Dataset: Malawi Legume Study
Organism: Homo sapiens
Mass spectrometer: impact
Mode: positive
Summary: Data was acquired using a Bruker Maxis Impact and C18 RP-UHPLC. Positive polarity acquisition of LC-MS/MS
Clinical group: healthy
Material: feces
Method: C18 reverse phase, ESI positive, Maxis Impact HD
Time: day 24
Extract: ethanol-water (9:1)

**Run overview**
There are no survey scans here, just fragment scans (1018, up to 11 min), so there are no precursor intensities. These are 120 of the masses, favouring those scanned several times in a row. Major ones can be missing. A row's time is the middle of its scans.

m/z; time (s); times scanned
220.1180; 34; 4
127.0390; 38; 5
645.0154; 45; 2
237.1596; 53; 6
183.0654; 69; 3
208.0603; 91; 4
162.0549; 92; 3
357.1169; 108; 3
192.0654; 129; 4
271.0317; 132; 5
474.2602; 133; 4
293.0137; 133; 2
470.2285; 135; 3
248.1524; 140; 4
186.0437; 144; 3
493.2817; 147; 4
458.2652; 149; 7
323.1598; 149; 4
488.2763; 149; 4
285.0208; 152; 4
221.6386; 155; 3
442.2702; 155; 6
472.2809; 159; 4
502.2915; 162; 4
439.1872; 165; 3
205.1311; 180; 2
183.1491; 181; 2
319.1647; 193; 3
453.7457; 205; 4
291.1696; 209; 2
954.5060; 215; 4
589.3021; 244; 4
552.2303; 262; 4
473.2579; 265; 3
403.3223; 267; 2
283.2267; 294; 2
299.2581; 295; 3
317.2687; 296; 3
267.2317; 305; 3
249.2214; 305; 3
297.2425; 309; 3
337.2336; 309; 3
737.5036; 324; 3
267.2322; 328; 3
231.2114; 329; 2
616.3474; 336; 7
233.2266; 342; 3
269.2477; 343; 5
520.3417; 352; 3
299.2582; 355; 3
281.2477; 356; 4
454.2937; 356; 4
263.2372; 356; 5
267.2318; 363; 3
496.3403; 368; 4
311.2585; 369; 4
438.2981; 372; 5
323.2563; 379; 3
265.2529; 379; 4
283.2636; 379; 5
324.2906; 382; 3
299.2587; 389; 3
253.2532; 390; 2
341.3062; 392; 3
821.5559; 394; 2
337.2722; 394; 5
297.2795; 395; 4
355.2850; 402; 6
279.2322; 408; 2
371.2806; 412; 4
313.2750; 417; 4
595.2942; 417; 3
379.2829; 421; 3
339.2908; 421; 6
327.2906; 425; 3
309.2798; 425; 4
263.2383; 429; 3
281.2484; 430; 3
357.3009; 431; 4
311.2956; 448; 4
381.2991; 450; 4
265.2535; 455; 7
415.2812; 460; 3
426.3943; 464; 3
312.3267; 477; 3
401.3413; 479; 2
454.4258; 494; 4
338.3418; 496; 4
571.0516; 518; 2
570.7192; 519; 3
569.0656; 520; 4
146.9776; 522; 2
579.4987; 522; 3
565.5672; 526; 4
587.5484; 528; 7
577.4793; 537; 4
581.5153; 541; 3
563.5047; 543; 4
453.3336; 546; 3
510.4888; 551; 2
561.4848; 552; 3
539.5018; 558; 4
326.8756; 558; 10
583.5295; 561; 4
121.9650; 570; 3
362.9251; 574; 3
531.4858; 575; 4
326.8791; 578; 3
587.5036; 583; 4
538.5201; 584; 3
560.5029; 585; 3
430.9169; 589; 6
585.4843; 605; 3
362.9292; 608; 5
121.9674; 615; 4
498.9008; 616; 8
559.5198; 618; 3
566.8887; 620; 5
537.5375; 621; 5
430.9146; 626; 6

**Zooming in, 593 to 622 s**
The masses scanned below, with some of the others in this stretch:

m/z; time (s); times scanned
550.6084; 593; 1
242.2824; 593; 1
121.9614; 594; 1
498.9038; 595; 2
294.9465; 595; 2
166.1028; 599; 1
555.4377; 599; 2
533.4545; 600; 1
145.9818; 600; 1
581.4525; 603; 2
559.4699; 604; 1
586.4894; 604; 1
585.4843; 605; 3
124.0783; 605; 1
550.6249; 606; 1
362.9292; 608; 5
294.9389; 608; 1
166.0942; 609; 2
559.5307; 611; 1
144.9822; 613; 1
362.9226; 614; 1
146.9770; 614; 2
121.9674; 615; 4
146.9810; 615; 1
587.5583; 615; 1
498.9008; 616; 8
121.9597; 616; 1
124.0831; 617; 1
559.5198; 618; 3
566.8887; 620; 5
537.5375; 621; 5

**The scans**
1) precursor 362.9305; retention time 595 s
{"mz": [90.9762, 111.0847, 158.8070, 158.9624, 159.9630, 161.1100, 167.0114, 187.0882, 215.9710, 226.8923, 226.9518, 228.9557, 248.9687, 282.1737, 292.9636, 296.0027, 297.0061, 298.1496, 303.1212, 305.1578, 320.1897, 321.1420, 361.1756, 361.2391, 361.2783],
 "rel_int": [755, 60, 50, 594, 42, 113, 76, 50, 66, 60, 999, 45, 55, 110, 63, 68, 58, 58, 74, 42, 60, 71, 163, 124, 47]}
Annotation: Reads as inorganic or metal-containing ion. A better scan would help confirm this.

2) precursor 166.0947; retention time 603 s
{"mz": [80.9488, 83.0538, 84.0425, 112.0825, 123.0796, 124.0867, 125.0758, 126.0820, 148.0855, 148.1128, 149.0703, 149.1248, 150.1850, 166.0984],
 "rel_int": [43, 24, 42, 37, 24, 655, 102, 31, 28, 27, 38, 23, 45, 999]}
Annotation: By mass alone: 124.0867 C6H10N3+. Candidate ion formulas, none certain: C6H13N3NaO+ 0.19. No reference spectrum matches.

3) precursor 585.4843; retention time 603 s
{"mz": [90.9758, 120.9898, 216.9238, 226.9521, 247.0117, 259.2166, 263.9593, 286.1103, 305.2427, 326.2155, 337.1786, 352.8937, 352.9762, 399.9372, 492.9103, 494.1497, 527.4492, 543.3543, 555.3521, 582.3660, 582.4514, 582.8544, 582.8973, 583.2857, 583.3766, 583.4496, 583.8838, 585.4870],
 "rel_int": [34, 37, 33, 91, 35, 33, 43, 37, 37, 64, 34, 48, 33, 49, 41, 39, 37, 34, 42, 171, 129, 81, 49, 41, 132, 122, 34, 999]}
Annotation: Best ion formula, uncertain: C36H66NaO4+. A better scan would help confirm this.

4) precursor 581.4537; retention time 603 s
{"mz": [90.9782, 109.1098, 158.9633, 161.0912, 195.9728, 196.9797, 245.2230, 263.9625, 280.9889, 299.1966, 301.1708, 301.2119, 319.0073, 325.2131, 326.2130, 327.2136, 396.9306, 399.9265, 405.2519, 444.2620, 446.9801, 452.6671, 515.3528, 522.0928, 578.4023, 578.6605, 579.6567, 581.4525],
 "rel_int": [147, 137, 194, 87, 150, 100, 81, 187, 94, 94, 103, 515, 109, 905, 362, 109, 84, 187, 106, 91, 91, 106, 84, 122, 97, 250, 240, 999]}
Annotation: Best ion formula, uncertain: C36H62NaO4+. A better scan would help confirm this.

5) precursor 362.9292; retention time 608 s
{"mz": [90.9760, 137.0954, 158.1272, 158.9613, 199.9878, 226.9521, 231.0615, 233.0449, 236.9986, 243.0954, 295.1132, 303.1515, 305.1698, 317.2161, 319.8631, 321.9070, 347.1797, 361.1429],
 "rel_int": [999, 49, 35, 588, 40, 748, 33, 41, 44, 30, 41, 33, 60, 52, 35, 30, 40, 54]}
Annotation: Reads as salt cluster ion.

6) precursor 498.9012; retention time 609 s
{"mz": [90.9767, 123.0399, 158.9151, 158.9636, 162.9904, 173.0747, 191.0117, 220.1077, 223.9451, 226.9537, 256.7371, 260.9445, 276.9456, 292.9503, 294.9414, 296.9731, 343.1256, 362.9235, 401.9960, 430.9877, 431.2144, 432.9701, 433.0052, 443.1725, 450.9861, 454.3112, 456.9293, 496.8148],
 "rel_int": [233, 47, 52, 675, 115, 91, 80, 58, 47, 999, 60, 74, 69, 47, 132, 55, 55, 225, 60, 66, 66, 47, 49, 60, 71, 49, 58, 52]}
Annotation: Reads as salt cluster ion.

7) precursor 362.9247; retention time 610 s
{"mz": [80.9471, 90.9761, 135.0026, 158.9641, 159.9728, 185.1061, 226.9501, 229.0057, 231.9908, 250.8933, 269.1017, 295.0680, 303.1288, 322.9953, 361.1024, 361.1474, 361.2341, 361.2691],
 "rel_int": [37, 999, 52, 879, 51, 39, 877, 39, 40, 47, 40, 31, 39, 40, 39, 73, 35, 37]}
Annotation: Reads as salt cluster ion.

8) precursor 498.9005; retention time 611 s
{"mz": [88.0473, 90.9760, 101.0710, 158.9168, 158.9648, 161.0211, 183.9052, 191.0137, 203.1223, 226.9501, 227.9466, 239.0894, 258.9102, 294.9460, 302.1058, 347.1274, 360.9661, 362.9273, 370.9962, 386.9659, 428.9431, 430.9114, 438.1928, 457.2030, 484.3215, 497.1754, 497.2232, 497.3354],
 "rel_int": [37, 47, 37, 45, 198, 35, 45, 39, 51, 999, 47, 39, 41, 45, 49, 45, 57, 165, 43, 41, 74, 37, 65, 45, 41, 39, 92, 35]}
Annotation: Reads as salt cluster ion. A better scan would help confirm this.

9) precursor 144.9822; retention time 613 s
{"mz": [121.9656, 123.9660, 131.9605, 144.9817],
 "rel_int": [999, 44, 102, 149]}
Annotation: Reads as inorganic or metal-containing ion.

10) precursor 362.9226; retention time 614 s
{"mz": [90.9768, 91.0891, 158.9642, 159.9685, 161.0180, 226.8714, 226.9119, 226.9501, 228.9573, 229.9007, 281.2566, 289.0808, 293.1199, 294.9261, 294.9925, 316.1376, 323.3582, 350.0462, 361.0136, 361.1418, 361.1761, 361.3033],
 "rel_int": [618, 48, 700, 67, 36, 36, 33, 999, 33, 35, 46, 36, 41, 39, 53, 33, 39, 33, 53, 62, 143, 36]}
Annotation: Reads as salt cluster ion.

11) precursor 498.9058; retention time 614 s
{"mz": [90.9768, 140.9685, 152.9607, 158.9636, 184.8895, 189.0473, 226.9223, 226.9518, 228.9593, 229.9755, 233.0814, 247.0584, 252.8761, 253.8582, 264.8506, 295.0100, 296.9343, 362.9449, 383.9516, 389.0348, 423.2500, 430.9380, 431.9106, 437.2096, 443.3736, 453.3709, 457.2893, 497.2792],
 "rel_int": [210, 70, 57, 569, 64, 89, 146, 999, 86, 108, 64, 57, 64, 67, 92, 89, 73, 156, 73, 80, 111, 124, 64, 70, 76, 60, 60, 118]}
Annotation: Reads as inorganic or metal-containing ion.

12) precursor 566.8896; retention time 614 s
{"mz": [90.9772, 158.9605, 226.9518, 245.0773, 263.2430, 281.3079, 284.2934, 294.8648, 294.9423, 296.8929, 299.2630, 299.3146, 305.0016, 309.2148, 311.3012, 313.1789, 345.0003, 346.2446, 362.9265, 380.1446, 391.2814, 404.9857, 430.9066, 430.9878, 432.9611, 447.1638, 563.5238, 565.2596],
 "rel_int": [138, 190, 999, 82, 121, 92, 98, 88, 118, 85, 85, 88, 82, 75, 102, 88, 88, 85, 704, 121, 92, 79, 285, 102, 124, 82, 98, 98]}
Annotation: Reads as salt cluster ion. A better scan would help confirm this.

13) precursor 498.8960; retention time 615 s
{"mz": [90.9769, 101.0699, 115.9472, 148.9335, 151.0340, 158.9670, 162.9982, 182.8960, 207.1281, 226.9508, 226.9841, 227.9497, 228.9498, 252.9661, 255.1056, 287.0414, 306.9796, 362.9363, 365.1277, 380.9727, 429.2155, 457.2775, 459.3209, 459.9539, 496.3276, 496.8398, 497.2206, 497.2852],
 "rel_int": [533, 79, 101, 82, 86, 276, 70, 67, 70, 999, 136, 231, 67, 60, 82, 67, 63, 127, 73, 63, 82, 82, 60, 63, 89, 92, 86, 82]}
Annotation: Reads as inorganic or metal-containing ion.

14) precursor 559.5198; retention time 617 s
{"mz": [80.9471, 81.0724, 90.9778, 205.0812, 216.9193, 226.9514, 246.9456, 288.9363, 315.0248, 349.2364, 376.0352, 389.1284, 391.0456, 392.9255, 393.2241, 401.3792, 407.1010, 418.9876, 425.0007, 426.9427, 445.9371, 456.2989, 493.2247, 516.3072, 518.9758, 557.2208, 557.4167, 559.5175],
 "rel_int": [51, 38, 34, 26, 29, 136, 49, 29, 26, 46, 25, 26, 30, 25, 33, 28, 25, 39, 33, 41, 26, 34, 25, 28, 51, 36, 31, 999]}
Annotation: Best ion formula, uncertain: C34H68N2NaO2+. Another ion of the same compound would help confirm this.

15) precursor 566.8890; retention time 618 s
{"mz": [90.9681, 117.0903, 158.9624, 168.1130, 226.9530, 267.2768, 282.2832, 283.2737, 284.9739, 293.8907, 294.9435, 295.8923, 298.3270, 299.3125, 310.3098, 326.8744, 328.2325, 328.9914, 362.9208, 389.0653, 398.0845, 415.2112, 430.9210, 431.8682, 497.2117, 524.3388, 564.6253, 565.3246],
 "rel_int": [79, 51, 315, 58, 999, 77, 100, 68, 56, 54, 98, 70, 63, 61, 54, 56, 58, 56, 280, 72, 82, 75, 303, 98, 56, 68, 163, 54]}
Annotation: Reads as salt cluster ion. A better scan would help confirm this.

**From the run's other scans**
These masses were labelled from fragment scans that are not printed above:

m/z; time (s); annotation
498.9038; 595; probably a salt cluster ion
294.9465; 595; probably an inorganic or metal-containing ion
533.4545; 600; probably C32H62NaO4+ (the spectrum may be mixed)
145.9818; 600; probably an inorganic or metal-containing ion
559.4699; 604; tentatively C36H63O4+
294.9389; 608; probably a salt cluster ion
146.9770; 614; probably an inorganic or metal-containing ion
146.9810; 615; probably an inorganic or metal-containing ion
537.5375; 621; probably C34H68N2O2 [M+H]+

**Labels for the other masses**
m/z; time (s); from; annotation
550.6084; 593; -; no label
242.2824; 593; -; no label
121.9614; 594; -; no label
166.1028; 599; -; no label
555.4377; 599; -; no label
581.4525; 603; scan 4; tentatively C36H62NaO4+
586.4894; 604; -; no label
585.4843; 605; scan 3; tentatively C36H66NaO4+
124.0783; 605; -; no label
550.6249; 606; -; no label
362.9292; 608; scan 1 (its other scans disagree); probably an inorganic or metal-containing ion
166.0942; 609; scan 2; no label
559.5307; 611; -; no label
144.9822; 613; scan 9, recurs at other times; probably an inorganic or metal-containing ion (perhaps background, or a peak's tail)
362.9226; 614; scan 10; probably a salt cluster ion
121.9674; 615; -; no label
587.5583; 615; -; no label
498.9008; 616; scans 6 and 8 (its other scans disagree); probably a salt cluster ion
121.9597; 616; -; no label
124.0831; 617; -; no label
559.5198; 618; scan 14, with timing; probably [M+Na]+ of the molecule that gives 537.5375 (C34H68N2O2)
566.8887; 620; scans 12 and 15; probably a salt cluster ion

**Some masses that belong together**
- At 621 s, 2 masses probably come from one molecule, C34H68N2O2: 537.5375 [M+H]+ and 559.5198 [M+Na]+.